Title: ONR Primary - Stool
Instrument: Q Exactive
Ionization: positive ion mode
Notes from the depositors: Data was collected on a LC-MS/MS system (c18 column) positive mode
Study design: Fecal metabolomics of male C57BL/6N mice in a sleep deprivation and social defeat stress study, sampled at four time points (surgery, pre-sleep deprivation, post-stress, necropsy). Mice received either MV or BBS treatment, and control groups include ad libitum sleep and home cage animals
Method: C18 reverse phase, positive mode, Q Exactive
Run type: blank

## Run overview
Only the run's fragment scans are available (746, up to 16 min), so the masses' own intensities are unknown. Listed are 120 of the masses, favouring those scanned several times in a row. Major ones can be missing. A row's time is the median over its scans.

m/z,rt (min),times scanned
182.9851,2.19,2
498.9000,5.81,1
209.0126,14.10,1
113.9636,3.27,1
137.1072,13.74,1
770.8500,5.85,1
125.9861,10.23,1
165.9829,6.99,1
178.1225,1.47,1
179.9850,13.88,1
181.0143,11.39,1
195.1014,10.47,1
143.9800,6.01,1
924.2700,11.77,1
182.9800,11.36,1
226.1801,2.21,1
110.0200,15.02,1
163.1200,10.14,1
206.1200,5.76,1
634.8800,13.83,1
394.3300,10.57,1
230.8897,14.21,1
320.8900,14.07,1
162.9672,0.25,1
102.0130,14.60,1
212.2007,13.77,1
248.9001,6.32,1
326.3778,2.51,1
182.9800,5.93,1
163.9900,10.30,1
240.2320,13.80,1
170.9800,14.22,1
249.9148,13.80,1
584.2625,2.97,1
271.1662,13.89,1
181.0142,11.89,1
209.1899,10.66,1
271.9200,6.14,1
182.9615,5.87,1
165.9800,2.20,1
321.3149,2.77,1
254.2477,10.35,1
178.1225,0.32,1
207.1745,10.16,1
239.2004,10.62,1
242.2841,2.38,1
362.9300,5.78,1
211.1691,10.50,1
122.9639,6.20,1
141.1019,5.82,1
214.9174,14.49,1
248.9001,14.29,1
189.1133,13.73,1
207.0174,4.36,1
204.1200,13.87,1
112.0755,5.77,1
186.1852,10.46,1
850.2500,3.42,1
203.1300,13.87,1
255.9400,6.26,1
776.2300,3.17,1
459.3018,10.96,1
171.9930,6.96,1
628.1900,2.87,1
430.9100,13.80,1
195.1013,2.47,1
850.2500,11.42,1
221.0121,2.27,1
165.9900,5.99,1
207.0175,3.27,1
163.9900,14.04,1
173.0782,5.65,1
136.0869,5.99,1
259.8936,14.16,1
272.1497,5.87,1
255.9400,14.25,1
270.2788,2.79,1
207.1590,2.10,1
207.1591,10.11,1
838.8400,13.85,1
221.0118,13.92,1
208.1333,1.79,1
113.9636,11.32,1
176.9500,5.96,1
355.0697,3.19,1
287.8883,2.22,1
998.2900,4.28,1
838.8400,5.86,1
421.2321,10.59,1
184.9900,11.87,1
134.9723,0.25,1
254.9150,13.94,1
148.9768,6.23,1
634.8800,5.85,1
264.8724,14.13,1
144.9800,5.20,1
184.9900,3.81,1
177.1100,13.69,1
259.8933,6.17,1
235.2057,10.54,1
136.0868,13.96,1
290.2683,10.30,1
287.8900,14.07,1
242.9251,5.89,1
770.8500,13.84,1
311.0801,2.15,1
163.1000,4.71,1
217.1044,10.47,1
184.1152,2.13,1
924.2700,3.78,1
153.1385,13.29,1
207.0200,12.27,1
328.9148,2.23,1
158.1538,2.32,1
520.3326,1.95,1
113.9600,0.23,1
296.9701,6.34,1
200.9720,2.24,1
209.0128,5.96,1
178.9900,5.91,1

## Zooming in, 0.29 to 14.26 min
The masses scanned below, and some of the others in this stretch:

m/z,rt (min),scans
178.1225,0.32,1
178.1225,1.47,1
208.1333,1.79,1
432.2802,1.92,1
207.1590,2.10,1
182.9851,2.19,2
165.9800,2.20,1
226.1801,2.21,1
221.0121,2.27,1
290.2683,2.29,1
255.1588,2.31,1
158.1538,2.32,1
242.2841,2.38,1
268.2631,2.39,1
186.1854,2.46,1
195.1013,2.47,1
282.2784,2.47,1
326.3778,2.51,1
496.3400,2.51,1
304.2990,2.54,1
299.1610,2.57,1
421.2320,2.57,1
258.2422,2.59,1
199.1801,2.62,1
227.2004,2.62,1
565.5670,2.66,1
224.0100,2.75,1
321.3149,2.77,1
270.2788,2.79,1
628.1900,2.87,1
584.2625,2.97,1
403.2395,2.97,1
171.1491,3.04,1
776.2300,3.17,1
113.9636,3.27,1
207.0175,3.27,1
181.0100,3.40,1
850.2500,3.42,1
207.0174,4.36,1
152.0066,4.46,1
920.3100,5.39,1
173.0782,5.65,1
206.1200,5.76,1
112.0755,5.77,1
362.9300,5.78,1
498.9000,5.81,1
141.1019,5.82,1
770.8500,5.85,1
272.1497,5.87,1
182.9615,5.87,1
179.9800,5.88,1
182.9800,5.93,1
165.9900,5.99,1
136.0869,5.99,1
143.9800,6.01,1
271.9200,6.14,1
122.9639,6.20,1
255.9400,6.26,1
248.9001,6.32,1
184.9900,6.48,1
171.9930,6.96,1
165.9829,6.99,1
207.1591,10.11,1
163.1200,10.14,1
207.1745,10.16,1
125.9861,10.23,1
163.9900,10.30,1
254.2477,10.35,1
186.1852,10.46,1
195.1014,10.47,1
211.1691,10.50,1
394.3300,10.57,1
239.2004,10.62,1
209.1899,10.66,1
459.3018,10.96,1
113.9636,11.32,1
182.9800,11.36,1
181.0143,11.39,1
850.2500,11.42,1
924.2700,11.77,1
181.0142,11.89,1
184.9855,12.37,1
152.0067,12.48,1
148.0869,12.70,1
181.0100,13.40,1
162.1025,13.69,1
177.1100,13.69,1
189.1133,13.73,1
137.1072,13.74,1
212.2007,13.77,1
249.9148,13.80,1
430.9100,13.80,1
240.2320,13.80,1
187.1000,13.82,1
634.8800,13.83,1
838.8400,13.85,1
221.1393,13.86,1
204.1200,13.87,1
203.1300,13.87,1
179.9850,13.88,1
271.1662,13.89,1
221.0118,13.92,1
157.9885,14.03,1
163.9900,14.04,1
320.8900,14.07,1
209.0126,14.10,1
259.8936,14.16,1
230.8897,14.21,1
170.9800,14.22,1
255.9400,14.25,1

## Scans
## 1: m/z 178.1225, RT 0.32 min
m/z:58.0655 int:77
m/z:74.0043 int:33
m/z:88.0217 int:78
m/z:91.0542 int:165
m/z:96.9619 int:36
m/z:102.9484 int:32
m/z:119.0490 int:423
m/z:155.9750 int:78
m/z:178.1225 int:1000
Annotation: Ion formula C11H16NO+; adduct and structure open.
Structure candidates for C11H16NO [M]+, most likely first:
  trimethyl(phenacyl)azanium, C[N+](C)(C)CC(=O)c1ccccc1 (0.23)
  (3-formylphenyl)methyl-trimethylazanium, C[N+](C)(C)Cc1cccc(C=O)c1 (0.18)
  (2-formylphenyl)methyl-trimethylazanium, C[N+](C)(C)Cc1ccccc1C=O (0.17)
  (4-formylphenyl)methyl-trimethylazanium, C[N+](C)(C)Cc1ccc(C=O)cc1 (0.04)
  none of these (0.38)
Fragment ions:
  58.0655: C3H8N+
  91.0542: C7H7+ (loss of C4H9NO)
  119.0490: C8H7O+ (loss of C3H9N)
  178.1225: C11H16NO+ precursor

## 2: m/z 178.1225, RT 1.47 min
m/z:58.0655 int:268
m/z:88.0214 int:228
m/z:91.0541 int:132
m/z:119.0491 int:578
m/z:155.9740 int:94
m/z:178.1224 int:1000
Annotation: Ion formula C11H16NO+; adduct and structure open.
Structure candidates for C11H16NO [M]+, most likely first:
  (3-formylphenyl)methyl-trimethylazanium, C[N+](C)(C)Cc1cccc(C=O)c1 (0.17)
  (2-formylphenyl)methyl-trimethylazanium, C[N+](C)(C)Cc1ccccc1C=O (0.17)
  trimethyl(phenacyl)azanium, C[N+](C)(C)CC(=O)c1ccccc1 (0.16)
  (4-formylphenyl)methyl-trimethylazanium, C[N+](C)(C)Cc1ccc(C=O)cc1 (0.04)
  none of these (0.46)
Fragment ions:
  58.0655: C3H8N+
  91.0541: C7H7+ (loss of C4H9NO)
  119.0491: C8H7O+ (loss of C3H9N)
  178.1224: C11H16NO+ precursor

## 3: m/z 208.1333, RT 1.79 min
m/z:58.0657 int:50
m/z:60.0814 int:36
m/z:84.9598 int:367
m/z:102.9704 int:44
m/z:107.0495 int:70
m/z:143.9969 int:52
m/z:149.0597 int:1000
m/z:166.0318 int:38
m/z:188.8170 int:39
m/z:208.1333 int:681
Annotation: Ion formula C12H18NO2+; adduct and structure open.
Fragment ions:
  58.0657: C3H8N+
  107.0495: C7H7O+
  149.0597: C9H9O2+ (loss of C3H9N)
  208.1333: C12H18NO2+ precursor

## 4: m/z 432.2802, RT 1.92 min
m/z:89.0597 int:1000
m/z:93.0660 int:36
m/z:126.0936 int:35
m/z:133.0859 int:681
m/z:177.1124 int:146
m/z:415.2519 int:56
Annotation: [M+NH4]+ of C18H38O10: Nonaethylene glycol, OCCOCCOCCOCCOCCOCCOCCOCCOCCO, or an isomer much like it. Likely class: Organooxygen compounds.
Structure candidates for C18H38O10 [M+NH4]+, most likely first:
  Nonaethylene glycol, OCCOCCOCCOCCOCCOCCOCCOCCOCCO (0.49)
  none of these (0.51)
Fragment ions:
  89.0597: C4H9O2+
  133.0859: C6H13O3+
  177.1124: C8H17O4+
  415.2519: C18H39O10+ (loss of NH3)

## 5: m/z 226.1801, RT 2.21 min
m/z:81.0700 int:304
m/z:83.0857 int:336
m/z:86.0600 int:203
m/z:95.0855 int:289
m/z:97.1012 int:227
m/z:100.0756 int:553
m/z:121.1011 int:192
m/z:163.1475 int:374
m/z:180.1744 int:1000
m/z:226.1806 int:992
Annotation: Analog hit: FA 13:1;O2 | [M+H-H2O]+ | delta -0.9840 | +HN -O. Ion formula C13H24NO2+. Treat the relationship as a lead only.
Fragment ions:
  81.0700: C6H9+
  83.0857: C6H11+
  95.0855: C7H11+
  97.1012: C7H13+
  100.0756: C5H10NO+
  121.1011: C9H13+
  163.1475: C12H19+ (loss of CH5NO2)
  180.1744: C12H22N+ (loss of CH2O2)
  226.1806: C13H24NO2+ precursor

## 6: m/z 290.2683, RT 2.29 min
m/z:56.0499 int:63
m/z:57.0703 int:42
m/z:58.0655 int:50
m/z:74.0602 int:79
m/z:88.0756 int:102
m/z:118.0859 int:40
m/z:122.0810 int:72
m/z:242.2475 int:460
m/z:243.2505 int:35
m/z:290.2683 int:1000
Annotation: Ion formula C16H36NO3+; adduct and structure open. Likely class: Organonitrogen compounds.
Fragment ions:
  56.0499: C3H6N+
  57.0703: C4H9+
  58.0655: C3H8N+
  74.0602: C3H8NO+
  88.0756: C4H10NO+
  118.0859: C5H12NO2+
  122.0810: C4H12NO3+
  242.2475: C15H32NO+ (loss of CH4O2)
  290.2683: C16H36NO3+ precursor

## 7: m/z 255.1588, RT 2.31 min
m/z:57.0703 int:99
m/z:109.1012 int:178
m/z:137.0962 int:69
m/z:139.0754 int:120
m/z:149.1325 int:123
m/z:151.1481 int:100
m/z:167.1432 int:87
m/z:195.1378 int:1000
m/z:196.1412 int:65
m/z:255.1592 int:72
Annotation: Ion formula C14H23O4+; adduct and structure open.
Fragment ions:
  57.0703: C4H9+
  109.1012: C8H13+
  137.0962: C9H13O+
  139.0754: C8H11O2+
  149.1325: C11H17+
  151.1481: C11H19+
  167.1432: C11H19O+ (loss of C3H4O3)
  195.1378: C12H19O2+ (loss of C2H4O2)
  255.1592: C14H23O4+ precursor

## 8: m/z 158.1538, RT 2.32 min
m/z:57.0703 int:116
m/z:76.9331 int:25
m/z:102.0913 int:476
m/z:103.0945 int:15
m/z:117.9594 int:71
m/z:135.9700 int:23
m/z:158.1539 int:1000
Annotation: C9H20NO+; most likely C9H19NO as [M+H]+. No structure assigned.
Fragment ions:
  57.0703: C4H9+
  102.0913: C5H12NO+ (loss of C4H8)
  158.1539: C9H20NO+ precursor

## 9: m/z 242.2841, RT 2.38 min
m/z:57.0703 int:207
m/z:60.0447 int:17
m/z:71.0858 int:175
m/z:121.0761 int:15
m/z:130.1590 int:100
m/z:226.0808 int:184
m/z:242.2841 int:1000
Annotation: Ion formula C16H36N+; adduct and structure open. Likely class: Organonitrogen compounds.
Fragment ions:
  57.0703: C4H9+
  71.0858: C5H11+
  130.1590: C8H20N+
  242.2841: C16H36N+ precursor

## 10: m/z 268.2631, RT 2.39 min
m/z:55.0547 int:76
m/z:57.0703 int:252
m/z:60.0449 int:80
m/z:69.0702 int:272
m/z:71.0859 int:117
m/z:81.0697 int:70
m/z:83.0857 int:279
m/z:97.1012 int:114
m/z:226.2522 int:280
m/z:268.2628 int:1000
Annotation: Ion formula C17H34NO+; adduct and structure open.
Fragment ions:
  55.0547: C4H7+
  57.0703: C4H9+
  60.0449: C2H6NO+
  69.0702: C5H9+
  71.0859: C5H11+
  81.0697: C6H9+
  83.0857: C6H11+
  97.1012: C7H13+
  226.2522: C15H32N+ (loss of C2H2O)
  268.2628: C17H34NO+ precursor

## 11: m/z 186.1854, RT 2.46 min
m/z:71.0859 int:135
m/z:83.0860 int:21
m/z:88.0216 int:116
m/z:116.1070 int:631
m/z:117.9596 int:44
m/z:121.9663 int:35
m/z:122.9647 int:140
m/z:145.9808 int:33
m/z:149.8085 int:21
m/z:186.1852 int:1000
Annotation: C11H24NO+; most likely C11H23NO as [M+H]+. No structure assigned.
Structure candidates for C11H23NO [M+H]+, most likely first:
  CCC(C)CNC(=O)C(C)C(C)C (in silico) (0.12)
  N-[(2S)-2-methylbutyl]hexanamide, CCCCCC(=O)NCC(C)CC (0.08)
  3-methyl-N-(2-methylbutyl)pentanamide, CCC(C)CNC(=O)CC(C)CC (0.08)
  N-pentylhexanamide, CCCCCNC(=O)CCCCC (0.07)
  none of these (0.65)
Fragment ions:
  71.0859: C5H11+
  116.1070: C6H14NO+ (loss of C5H10)
  186.1852: C11H24NO+ precursor

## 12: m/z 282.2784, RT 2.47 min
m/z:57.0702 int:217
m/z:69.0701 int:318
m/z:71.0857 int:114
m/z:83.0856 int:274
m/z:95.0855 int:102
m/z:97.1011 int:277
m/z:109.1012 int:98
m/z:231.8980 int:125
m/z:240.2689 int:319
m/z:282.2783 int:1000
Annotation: Ion formula C18H36NO+; adduct and structure open.
Structure candidates, most likely first:
  CCCCCCC=CCCCCCCCCNC(C)=O as [M+H]+ (in silico) (0.08)
  N-[(2S,3R)-3-hydroxyhexadecan-2-yl]acetamide, CCCCCCCCCCCCCC(O)C(C)NC(C)=O as [M+H-H2O]+ (0.04)
  none of these (0.88)
Fragment ions:
  57.0702: C4H9+
  69.0701: C5H9+
  71.0857: C5H11+
  83.0856: C6H11+
  95.0855: C7H11+
  97.1011: C7H13+
  109.1012: C8H13+
  240.2689: C16H34N+ (loss of C2H2O)
  282.2783: C18H36NO+ precursor

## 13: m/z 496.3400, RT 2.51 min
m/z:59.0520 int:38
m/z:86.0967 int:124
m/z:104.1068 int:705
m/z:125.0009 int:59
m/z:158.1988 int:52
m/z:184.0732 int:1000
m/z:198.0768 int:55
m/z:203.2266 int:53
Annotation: Lipid: LPC 16:0 (C24H50NO7P, [M+H]+).
Fragment ions:
  86.0967: C5H12N+
  104.1068: C5H14NO+
  184.0732: C5H15NO4P+
  198.0768: C9H12NO4+

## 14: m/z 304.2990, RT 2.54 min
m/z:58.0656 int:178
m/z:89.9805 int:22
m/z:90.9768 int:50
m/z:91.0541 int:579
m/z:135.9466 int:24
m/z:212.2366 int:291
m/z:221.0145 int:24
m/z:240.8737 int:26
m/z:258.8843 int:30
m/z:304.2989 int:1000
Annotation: [M]+ of C21H38N: Benzododecinium, CCCCCCCCCCCC[N+](C)(C)Cc1ccccc1, or an isomer much like it. Likely class: Benzene and substituted derivatives.
Structure candidates for C21H38N [M]+, most likely first:
  Benzododecinium, CCCCCCCCCCCC[N+](C)(C)Cc1ccccc1 (0.48)
  none of these (0.52)
Fragment ions:
  58.0656: C3H8N+
  91.0541: C7H7+
  212.2366: C14H30N+ (loss of C7H8)
  304.2989: C21H38N+ precursor

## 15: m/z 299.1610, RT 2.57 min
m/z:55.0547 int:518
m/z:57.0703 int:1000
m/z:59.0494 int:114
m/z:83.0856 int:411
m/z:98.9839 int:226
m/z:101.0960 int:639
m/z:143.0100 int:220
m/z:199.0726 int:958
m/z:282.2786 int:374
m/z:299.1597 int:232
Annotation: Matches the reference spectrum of Bis(2-butoxyethyl) hydrogen phosphate. Formula C12H27O6P, ion [M+H]+, structure CCCCOCCOP(=O)(O)OCCOCCCC.
Fragment ions:
  55.0547: C4H7+
  57.0703: C4H9+
  59.0494: C3H7O+
  83.0856: C6H11+
  98.9839: H4O4P+
  101.0960: C6H13O+
  143.0100: C2H8O5P+
  199.0726: C6H16O5P+
  299.1597: C12H28O6P+ precursor

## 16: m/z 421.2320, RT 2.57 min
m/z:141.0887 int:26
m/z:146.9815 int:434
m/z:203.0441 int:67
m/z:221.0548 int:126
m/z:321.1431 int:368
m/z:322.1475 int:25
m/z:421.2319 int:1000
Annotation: C18H39NaO7P+; most likely C18H39O7P as [M+Na]+. No structure assigned. Likely class: Organic phosphoric acids and derivatives.
Fragment ions:
  141.0887: C6H14NaO2+
  146.9815: C2H5NaO4P+
  203.0441: C6H13NaO4P+
  221.0548: C6H15NaO5P+
  321.1431: C12H27NaO6P+
  421.2319: C18H39NaO7P+ precursor

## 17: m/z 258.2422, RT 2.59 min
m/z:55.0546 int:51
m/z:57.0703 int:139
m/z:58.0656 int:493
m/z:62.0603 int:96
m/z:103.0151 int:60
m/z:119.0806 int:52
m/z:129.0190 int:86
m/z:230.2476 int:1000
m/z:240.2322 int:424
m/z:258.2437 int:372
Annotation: C15H32NO2+; most likely C15H31NO2 as [M+H]+. No structure assigned.
Structure candidates for C15H31NO2 [M+H]+, most likely first:
  CCCCCCCCCCCCN(C=O)CCO (in silico) (0.20)
  none of these (0.80)
Fragment ions:
  55.0546: C4H7+
  57.0703: C4H9+
  58.0656: C3H8N+
  62.0603: C2H8NO+
  230.2476: C14H32NO+ (loss of CO)
  240.2322: C15H30NO+ (loss of H2O)
  258.2437: C15H32NO2+ precursor

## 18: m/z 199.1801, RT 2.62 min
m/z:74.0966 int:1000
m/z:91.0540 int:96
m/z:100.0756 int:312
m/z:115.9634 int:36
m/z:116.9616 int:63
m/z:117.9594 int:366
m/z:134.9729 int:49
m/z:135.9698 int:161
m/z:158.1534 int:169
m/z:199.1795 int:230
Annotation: C11H23N2O+; most likely C11H22N2O as [M+H]+. No structure assigned. Likely class: Organic carbonic acids and derivatives.
Structure candidates for C11H22N2O [M+H]+, most likely first:
  3-cyclohexyl-1,1-diethylurea, CCN(CC)C(=O)NC1CCCCC1 (0.21)
  none of these (0.79)
Fragment ions:
  74.0966: C4H12N+
  91.0540: C7H7+
  100.0756: C5H10NO+ (loss of C6H13N)
  158.1534: C9H20NO+ (loss of C2H3N)
  199.1795: C11H23N2O+ precursor

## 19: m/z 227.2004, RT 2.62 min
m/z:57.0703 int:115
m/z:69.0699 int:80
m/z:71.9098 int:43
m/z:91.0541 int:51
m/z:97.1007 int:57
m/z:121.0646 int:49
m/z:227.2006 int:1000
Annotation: Ion formula C14H27O2+; adduct and structure open.
Fragment ions:
  57.0703: C4H9+
  69.0699: C5H9+
  91.0541: C7H7+
  97.1007: C7H13+
  227.2006: C14H27O2+ precursor

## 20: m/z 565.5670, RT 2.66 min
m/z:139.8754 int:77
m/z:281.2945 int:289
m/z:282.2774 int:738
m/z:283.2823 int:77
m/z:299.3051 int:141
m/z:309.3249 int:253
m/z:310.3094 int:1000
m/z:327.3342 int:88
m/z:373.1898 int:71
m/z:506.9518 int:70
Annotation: Best ion formula, uncertain: C36H73N2O2+. The call may need more than this one scan.
Structure candidates for C36H72N2O2 [M+H]+, most likely first:
  N-[2-(hexadecanoylamino)ethyl]octadecanamide, CCCCCCCCCCCCCCCCCC(=O)NCCNC(=O)CCCCCCCCCCCCCCC (0.11)
  CCCCCCCCCCCCCCCC(=O)NCCN(CC)C(=O)CCCCCCCCCCCCCCC (in silico) (0.05)
  none of these (0.84)
Fragment ions:
  281.2945: C18H37N2+
  299.3051: C18H39N2O+
  309.3249: C20H41N2+
  310.3094: C20H40NO+

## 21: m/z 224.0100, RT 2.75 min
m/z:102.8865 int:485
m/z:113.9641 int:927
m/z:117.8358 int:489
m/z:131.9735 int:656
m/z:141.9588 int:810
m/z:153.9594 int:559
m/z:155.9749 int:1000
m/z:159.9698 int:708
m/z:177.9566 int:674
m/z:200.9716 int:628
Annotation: Likely inorganic or metal-containing ion.

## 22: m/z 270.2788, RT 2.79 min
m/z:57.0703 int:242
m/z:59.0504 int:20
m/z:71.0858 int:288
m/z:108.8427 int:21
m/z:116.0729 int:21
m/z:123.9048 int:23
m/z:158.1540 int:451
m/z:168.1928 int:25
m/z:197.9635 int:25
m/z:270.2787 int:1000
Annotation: C17H36NO+; most likely C17H35NO as [M+H]+. No structure assigned.
Structure candidates for C17H35NO [M+H]+, most likely first:
  N,N-bis(2-ethylhexyl)formamide, CCCCC(CC)CN(C=O)CC(CC)CCCC (0.15)
  N,N-dioctylformamide, CCCCCCCCN(C=O)CCCCCCCC (0.06)
  N-octylnonanamide, CCCCCCCCNC(=O)CCCCCCCC (0.04)
  none of these (0.75)
Fragment ions:
  57.0703: C4H9+
  71.0858: C5H11+
  158.1540: C9H20NO+
  270.2787: C17H36NO+ precursor

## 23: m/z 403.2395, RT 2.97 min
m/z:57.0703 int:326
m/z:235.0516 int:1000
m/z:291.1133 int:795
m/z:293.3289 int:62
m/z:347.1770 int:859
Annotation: C24H36O3P+; most likely C24H35O3P as [M+H]+. No structure assigned. Likely class: Benzene and substituted derivatives.
Structure candidates for C24H35O3P [M+H]+, most likely first:
  CC(C)(C)c1ccc(OP(O)Oc2ccc(C(C)(C)C)cc2C(C)(C)C)cc1 (0.12)
  CC(C)(C)c1ccc(OP(O)Oc2ccccc2C(C)(C)C)c(C(C)(C)C)c1 (0.09)
  CCCCOP(Oc1ccc(C(C)(C)C)cc1)Oc1ccc(C(C)(C)C)cc1 (in silico) (0.04)
  none of these (0.75)
Fragment ions:
  57.0703: C4H9+
  235.0516: C12H12O3P+
  291.1133: C16H20O3P+
  347.1770: C20H28O3P+ (loss of C4H8)

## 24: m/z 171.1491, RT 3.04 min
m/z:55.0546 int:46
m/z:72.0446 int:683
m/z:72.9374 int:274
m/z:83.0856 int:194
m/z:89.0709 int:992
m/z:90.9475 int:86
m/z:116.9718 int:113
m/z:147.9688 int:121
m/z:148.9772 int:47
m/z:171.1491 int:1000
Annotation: C9H19N2O+; most likely C9H18N2O as [M+H]+. No structure assigned.
Structure candidates for C9H18N2O [M+H]+, most likely first:
  3-Cyclohexyl-1,1-dimethylurea, CN(C)C(=O)NC1CCCCC1 (0.31)
  none of these (0.69)
Fragment ions:
  55.0546: C4H7+
  72.0446: C3H6NO+ (loss of C6H13N)
  83.0856: C6H11+ (loss of C3H8N2O)
  89.0709: C3H9N2O+ (loss of C6H10)
  171.1491: C9H19N2O+ precursor

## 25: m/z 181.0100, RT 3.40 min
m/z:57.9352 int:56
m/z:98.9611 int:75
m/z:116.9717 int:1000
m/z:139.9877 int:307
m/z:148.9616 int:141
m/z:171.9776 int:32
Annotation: Likely inorganic or metal-containing ion.

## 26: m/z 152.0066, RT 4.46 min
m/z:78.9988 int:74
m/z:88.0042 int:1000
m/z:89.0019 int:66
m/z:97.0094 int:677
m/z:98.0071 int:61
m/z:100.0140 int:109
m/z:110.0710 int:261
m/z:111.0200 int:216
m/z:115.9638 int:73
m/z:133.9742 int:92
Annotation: Unassigned.

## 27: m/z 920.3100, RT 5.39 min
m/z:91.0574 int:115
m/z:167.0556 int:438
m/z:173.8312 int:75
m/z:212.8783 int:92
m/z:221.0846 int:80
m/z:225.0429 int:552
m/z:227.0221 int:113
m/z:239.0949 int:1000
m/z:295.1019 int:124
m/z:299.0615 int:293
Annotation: Likely siloxane background ion.

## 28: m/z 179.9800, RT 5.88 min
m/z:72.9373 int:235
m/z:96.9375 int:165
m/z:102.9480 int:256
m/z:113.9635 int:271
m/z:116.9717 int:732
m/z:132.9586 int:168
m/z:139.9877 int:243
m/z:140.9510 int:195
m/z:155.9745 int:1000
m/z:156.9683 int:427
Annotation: Likely inorganic or metal-containing ion.

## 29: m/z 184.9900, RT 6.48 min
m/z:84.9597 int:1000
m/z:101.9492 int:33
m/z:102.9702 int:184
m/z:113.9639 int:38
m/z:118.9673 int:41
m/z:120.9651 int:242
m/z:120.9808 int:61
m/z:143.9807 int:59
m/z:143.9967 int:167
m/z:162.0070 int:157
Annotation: Likely inorganic or metal-containing ion.

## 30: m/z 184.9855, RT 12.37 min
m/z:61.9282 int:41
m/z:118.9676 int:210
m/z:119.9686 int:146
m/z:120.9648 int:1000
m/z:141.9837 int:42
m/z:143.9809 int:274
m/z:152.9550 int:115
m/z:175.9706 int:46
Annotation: Likely inorganic or metal-containing ion.

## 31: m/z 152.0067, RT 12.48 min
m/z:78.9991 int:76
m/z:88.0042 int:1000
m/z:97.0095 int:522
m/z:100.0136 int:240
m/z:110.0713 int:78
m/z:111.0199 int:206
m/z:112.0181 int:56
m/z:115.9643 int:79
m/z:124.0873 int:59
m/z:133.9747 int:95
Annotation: No annotation.

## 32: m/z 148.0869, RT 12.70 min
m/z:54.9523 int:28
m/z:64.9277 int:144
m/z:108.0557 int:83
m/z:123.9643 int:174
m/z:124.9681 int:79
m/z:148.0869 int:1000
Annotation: Best ion formula, uncertain: C8H10N3+. This scan alone may not settle the call.

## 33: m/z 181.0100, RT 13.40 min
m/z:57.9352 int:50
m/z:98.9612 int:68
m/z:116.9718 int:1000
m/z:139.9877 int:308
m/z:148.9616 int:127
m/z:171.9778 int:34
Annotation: Likely inorganic or metal-containing ion.

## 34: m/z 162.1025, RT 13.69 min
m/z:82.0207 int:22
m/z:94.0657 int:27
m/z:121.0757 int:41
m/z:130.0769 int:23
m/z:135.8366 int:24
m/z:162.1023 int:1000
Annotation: Ion formula C9H12N3+; adduct and structure open.

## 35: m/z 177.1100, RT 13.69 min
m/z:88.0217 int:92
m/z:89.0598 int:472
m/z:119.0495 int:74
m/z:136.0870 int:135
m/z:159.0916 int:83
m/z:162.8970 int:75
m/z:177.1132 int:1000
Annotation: Possibly a dimer of the ion at 89.0598.

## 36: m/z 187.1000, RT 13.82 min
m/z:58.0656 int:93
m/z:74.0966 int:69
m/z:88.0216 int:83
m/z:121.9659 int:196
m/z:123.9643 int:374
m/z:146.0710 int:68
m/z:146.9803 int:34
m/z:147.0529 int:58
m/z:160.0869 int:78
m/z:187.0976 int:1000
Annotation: Not annotated.

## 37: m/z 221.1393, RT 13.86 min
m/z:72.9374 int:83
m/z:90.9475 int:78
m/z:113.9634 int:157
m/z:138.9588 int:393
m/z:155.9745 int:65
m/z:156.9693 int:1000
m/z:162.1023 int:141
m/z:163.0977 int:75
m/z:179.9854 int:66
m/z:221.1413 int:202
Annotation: Likely inorganic or metal-containing ion.

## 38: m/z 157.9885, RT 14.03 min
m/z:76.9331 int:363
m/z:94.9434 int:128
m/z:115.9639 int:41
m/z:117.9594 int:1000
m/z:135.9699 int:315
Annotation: Likely inorganic or metal-containing ion.

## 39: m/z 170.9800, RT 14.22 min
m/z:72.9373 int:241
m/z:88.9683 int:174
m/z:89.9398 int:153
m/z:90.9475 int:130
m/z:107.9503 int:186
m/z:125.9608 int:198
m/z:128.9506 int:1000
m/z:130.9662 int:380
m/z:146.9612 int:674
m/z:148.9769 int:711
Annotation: Likely inorganic or metal-containing ion.

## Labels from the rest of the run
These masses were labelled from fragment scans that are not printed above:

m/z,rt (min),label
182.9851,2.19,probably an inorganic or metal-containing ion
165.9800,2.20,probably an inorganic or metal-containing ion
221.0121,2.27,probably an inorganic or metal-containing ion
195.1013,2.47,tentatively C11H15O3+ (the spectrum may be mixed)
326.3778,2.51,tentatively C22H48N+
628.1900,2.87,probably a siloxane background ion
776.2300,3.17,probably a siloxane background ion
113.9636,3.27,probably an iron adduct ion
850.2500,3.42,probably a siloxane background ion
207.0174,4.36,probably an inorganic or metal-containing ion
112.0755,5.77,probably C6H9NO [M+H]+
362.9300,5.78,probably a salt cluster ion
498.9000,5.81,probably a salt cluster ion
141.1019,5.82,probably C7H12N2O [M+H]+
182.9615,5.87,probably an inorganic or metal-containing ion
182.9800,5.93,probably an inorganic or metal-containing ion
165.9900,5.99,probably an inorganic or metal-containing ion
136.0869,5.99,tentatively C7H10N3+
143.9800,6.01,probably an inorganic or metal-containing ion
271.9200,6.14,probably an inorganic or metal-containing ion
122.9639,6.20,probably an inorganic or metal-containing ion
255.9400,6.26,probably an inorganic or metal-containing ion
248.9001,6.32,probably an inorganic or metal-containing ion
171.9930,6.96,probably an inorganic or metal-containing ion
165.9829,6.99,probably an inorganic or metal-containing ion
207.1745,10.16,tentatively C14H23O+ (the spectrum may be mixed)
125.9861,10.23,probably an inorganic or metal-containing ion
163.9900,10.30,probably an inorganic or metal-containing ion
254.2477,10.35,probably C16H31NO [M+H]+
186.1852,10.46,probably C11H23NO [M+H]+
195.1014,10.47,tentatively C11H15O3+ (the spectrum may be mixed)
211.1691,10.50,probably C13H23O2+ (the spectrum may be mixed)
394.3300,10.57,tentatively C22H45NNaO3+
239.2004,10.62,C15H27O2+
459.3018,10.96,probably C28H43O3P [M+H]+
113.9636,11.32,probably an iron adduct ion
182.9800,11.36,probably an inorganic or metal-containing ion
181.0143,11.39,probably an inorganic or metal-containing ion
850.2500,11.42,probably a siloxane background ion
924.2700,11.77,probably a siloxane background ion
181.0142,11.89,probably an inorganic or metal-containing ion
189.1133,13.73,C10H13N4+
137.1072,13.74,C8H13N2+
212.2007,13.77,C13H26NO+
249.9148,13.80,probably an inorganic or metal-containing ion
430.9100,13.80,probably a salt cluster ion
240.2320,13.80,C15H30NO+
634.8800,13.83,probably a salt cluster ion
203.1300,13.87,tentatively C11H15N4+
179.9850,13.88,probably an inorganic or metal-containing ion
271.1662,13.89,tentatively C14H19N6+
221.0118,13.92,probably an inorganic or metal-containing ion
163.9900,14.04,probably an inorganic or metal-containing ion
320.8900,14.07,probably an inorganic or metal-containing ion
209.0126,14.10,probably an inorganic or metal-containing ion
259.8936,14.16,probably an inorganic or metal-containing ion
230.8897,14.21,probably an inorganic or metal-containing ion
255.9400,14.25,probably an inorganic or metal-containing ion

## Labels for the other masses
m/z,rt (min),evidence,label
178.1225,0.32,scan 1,C11H16NO+
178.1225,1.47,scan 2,C11H16NO+
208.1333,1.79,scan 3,C12H18NO2+
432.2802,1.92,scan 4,"Nonaethylene glycol or an isomer, C18H38O10 [M+NH4]+, usually a lab contaminant"
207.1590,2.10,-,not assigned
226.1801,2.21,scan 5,C13H24NO2+
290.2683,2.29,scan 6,C16H36NO3+
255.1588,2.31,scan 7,C14H23O4+
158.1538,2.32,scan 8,probably C9H19NO [M+H]+
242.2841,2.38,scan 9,C16H36N+
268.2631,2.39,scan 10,C17H34NO+
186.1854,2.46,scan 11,probably C11H23NO [M+H]+
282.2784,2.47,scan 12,C18H36NO+
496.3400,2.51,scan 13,"LPC 16:0, C24H50NO7P [M+H]+"
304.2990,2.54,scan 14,"Benzododecinium or an isomer, C21H38N [M]+, usually a lab contaminant"
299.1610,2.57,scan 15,"putatively Bis(2-butoxyethyl) hydrogen phosphate, C12H27O6P [M+H]+, usually a lab contaminant"
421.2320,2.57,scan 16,probably C18H39O7P [M+Na]+
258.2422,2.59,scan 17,probably C15H31NO2 [M+H]+
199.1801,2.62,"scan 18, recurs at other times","probably C11H22N2O [M+H]+ (perhaps background, or a peak's tail)"
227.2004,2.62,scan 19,C14H27O2+
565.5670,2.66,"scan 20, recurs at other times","tentatively C36H73N2O2+ (perhaps background, or a peak's tail)"
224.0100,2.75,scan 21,probably an inorganic or metal-containing ion
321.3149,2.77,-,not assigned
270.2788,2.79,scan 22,probably C17H35NO [M+H]+
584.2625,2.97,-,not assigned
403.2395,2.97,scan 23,probably C24H35O3P [M+H]+
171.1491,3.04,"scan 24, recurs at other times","probably C9H18N2O [M+H]+ (perhaps background, or a peak's tail)"
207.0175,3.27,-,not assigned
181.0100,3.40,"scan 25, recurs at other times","probably an inorganic or metal-containing ion (perhaps background, or a peak's tail)"
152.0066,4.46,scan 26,not assigned
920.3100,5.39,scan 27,probably a siloxane background ion
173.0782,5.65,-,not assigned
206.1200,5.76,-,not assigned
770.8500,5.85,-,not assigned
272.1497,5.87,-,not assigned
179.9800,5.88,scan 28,probably an inorganic or metal-containing ion
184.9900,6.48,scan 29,probably an inorganic or metal-containing ion
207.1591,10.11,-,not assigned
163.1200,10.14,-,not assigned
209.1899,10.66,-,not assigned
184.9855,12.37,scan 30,probably an inorganic or metal-containing ion
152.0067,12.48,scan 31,not assigned
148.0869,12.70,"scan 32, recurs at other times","tentatively C8H10N3+ (perhaps background, or a peak's tail)"
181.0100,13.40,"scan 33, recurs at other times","probably an inorganic or metal-containing ion (perhaps background, or a peak's tail)"
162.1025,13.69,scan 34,probably C9H12N3+
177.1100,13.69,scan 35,not assigned
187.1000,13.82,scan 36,not assigned
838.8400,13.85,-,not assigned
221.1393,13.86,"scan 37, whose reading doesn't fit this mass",not assigned
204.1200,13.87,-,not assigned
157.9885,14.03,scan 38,probably an inorganic or metal-containing ion
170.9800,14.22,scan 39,probably an inorganic or metal-containing ion